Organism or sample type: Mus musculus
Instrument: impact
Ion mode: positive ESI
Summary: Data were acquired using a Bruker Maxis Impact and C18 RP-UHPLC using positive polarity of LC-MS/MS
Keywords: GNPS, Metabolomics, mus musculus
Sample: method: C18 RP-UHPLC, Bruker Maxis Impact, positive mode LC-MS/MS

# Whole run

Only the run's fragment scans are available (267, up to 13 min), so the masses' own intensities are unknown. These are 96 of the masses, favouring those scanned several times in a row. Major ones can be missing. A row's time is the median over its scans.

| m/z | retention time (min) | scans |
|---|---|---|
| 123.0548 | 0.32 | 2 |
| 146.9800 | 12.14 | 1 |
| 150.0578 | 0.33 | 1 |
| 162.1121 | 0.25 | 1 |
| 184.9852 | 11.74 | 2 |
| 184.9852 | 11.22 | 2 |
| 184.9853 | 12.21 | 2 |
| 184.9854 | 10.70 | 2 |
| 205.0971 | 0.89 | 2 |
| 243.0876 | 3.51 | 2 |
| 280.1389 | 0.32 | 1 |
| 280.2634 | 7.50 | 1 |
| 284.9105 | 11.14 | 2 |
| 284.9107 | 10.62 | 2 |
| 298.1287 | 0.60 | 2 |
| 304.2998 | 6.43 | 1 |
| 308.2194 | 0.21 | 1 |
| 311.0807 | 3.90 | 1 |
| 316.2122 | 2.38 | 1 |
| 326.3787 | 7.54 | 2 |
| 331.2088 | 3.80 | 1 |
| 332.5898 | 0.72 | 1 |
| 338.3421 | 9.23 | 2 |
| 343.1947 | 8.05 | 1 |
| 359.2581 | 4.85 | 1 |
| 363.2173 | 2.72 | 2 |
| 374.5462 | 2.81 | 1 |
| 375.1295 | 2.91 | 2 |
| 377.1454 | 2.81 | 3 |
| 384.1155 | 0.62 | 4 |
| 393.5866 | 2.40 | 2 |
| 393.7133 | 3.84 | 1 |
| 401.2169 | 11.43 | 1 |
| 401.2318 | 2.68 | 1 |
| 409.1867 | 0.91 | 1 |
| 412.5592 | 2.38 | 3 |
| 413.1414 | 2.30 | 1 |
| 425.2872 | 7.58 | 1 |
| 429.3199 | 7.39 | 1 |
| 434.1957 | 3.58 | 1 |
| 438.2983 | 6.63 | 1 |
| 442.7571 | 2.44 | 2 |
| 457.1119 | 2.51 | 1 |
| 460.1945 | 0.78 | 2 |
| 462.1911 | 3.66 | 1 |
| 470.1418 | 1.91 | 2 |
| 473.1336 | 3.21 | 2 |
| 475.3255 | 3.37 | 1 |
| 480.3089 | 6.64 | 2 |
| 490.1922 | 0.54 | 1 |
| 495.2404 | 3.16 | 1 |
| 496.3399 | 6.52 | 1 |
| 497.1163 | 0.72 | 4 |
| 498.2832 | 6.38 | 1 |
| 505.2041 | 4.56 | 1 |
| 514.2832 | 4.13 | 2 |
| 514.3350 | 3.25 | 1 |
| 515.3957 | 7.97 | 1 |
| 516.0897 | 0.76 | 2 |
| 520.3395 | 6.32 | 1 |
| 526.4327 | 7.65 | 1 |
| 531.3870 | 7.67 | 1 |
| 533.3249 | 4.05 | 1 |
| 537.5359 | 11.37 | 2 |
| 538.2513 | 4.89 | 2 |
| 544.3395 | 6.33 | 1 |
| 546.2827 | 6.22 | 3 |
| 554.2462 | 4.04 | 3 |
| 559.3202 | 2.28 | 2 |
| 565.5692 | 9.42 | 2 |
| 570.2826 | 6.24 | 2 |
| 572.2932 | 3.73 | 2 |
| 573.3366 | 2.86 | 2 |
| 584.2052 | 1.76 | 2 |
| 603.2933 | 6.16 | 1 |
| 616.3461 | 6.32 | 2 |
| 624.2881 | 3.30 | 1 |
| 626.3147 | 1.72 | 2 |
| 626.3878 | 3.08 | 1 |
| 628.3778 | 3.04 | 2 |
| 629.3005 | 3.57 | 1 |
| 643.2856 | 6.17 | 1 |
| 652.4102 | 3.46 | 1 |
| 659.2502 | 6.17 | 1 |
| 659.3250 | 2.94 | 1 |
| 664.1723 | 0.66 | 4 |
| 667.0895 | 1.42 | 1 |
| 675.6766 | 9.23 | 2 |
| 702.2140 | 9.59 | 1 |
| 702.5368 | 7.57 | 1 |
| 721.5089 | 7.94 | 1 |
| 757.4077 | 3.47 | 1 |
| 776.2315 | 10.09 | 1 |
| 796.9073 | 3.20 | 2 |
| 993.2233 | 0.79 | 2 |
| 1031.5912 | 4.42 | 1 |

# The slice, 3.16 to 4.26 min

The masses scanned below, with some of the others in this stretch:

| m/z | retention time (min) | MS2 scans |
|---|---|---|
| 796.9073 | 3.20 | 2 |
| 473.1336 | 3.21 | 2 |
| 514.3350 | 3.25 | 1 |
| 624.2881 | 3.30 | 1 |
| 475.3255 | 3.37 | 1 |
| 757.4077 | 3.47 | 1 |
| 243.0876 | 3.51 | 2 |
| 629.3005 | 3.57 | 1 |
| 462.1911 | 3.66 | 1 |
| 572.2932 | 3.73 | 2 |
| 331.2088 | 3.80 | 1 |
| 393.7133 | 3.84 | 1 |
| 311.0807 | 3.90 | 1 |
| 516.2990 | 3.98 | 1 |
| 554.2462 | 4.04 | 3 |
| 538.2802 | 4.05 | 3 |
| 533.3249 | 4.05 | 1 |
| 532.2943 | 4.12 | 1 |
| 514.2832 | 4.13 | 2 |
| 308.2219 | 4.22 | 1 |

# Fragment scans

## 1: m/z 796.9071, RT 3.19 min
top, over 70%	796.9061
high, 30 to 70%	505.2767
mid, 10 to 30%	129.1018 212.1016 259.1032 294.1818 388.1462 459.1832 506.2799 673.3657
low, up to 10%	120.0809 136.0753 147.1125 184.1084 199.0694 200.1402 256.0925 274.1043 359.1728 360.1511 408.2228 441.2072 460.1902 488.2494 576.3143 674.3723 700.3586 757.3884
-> Low-mass fragments fit 147.1125 C6H15N2O2+, 136.0753 C8H10NO+, 129.1018 C6H13N2O+, 120.0809 C8H10N+.

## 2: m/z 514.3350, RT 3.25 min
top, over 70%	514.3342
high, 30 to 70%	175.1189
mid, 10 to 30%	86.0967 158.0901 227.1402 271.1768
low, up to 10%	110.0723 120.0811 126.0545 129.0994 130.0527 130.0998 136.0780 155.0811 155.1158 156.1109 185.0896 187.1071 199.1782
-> Ion formula probably C23H44N7O6+.
Peaks:
86.0967 C5H12N+
120.0811 C8H10N+
126.0545 C6H8NO2+
130.0527 C8H6N2+•
155.0811 C7H11N2O2+
175.1189 C6H15N4O2+
185.0896 C6H11N5O2+•
187.1071 C8H15N2O3+
227.1402 C14H17N3+•
514.3342 C23H44N7O6+ (precursor)

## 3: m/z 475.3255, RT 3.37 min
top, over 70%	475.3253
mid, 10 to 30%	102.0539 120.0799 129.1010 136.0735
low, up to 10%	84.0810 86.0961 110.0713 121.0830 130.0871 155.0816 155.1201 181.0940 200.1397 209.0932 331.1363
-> [M+Na]+ of C24H44N4O4; best candidate, uncertain: O=C1CCCCC(=O)NCCCCCCNC(=O)CCCCC(=O)NCCCCCCN1. Likely class: Lactams. This ion alone may not settle the call.
Peaks:
84.0810 C5H10N+
86.0961 C5H12N+
102.0539 C4H8NO2+
110.0713 C5H8N3+
120.0799 C8H10N+
129.1010 C6H13N2O+
136.0735 C6H11NNaO+
155.0816 C7H11N2O2+
181.0940 C7H14N2NaO2+
475.3253 C24H44N4NaO4+ (precursor)

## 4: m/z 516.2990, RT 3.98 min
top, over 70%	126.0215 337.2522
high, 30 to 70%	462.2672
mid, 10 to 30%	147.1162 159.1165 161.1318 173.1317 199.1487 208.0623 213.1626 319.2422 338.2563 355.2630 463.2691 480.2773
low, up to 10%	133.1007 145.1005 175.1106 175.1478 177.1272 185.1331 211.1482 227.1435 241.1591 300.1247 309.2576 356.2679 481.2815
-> Likely formula C26H45NO7S ([M+H]+, ion C26H46NO7S+). Likely class: Steroids and steroid derivatives.
Peaks:
126.0215 C2H8NO3S+
133.1007 C10H13+
145.1005 C11H13+
147.1162 C11H15+
159.1165 C12H15+
161.1318 C12H17+
173.1317 C13H17+
175.1106 C12H15O+
175.1478 C13H19+
177.1272 C12H17O+
208.0623 C7H14NO4S+
211.1482 C16H19+
213.1626 C16H21+
300.1247 C14H22NO4S+
309.2576 C23H33+
319.2422 C24H31+
337.2522 C24H33O+
355.2630 C24H35O2+
462.2672 C26H40NO4S+
480.2773 C26H42NO5S+

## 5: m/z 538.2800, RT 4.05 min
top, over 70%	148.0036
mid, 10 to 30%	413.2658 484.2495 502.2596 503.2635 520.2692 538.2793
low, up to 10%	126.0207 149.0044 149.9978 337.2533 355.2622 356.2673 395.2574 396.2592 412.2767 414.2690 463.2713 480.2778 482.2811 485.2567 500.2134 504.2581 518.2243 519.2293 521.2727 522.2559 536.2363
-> Comes out with scan 4, and together they fit one molecule, C26H45NO7S, as [M+H]+ there and [M+Na]+ here. So this ion is probably C26H45NNaO7S+.
Peaks:
126.0207 C2H8NO3S+
148.0036 C2H7NNaO3S+
395.2574 C21H40NaO3S+
413.2658 C24H38NaO4+
520.2692 C26H43NNaO6S+
538.2793 C26H45NNaO7S+ (precursor)

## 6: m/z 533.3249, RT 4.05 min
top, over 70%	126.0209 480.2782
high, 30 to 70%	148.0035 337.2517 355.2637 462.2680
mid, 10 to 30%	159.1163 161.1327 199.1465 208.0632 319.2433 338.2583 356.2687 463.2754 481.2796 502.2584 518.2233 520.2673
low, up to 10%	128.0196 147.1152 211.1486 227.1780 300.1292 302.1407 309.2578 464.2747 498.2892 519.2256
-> Elutes with scan 4, and the two masses fit one molecule, C26H45NO7S, as [M+H]+ there and [M+NH4]+ here. [M+NH4]+ of C26H45NO7S; probably taurohyocholic acid, CC(CCC(=O)NCCS(=O)(=O)O)C1CCC2C3C(O)C(O)C4CC(O)CCC4(C)C3CCC12C or a near isomer. Likely class: Steroids and steroid derivatives.
Peaks:
128.0196 CH6NO6+
159.1163 C12H15+
161.1327 C12H17+
208.0632 C7H14NO4S+
211.1486 C16H19+
227.1780 C17H23+
302.1407 C14H24NO4S+
309.2578 C23H33+
338.2583 C24H34O+•
463.2754 C26H41NO4S+•
480.2782 C26H42NO5S+
Structure candidates for C26H45NO7S [M+NH4]+, most likely first:
0.18 taurohyocholic acid, CC(CCC(=O)NCCS(=O)(=O)O)C1CCC2C3C(O)C(O)C4CC(O)CCC4(C)C3CCC12C
0.06 CC(CCC(=O)NCCS(=O)(=O)O)C1CCC2C3(O)CCC4CC(O)CCC4(C)C3CC(O)C12C
0.76 other

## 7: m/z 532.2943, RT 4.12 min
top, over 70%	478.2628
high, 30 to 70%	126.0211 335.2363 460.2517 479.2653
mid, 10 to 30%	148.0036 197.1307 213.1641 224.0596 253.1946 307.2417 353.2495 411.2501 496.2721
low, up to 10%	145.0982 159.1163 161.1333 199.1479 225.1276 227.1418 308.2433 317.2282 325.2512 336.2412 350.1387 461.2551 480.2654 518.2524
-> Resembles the [M+H]+ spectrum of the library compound (CC(CCC(O)C(C)C(=O)NCCS(=O)(=O)O)C1CCC2C3C(O)CC4CC(O)CCC4(C)C3CC(O)C12C, m/z 574.3408); the precursor differs by -C3H6. Formula C26H45NO8S, [M+H]+. Treat the relationship as a lead only.
Peaks:
126.0211 C2H8NO3S+
159.1163 C12H15+
199.1479 C15H19+
213.1641 C16H21+
225.1276 C16H17O+
253.1946 C19H25+
307.2417 C23H31+
335.2363 C24H31O+
353.2495 C21H37O2S+
460.2517 C26H38NO4S+
478.2628 C26H40NO5S+
496.2721 C26H42NO6S+

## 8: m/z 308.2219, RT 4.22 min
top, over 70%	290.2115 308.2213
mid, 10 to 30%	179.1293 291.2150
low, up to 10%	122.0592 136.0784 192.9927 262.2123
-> Likely formula C18H29NO3 ([M+H]+, ion C18H30NO3+).
Peaks:
122.0592 C7H8NO+
179.1293 C11H17NO+•
290.2115 C18H28NO2+
308.2213 C18H30NO3+ (precursor)
Structure candidates for C18H29NO3 [M+H]+, most likely first:
0.06 1-hydroxy-12-(5-hydroxy-6-methylpyridin-2-yl)dodecan-6-one, Cc1nc(CCCCCCC(=O)CCCCCO)ccc1O
0.04 12-(4-hydroxyanilino)dodecanoic acid, O=C(O)CCCCCCCCCCCNc1ccc(O)cc1
0.03 O=C(O)CC1(CN2CC3(CCCCC3)CC2=O)CCCCC1
0.87 other

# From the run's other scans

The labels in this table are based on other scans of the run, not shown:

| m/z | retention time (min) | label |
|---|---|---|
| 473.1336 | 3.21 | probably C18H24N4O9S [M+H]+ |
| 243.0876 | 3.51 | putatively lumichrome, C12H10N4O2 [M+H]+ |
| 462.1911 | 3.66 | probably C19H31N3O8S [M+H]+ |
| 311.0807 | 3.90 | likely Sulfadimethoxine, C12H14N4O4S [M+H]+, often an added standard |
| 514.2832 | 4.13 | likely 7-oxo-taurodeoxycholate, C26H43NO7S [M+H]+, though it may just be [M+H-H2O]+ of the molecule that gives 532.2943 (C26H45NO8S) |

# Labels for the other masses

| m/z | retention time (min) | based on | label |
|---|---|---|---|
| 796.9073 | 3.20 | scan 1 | unknown |
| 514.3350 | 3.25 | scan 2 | tentatively C23H44N7O6+ |
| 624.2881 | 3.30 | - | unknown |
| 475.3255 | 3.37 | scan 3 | tentatively O=C1CCCCC(=O)NCCCCCCNC(=O)CCCCC(=O)NCCCCCCN1, C24H44N4O4 [M+Na]+, usually a lab contaminant |
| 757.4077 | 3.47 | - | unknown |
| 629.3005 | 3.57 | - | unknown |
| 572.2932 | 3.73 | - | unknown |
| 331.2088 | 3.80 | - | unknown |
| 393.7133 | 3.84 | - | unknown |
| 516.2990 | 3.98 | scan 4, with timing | probably [M+H]+ of the molecule that gives 533.3249 (likely taurohyocholic acid or an isomer) |
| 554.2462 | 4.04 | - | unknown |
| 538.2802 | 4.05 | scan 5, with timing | probably [M+Na]+ of the molecule that gives 533.3249 (likely taurohyocholic acid or an isomer) |
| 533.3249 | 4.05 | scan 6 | likely taurohyocholic acid or an isomer, C26H45NO7S [M+NH4]+ |
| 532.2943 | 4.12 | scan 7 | probably C26H45NO8S [M+H]+ |
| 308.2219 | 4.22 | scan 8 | probably C18H29NO3 [M+H]+ |

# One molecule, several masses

- At 4.05 min, 3 masses probably come from one molecule, likely taurohyocholic acid or an isomer (C26H45NO7S): 533.3249 [M+NH4]+, 516.2990 [M+H]+ and 538.2802 [M+Na]+.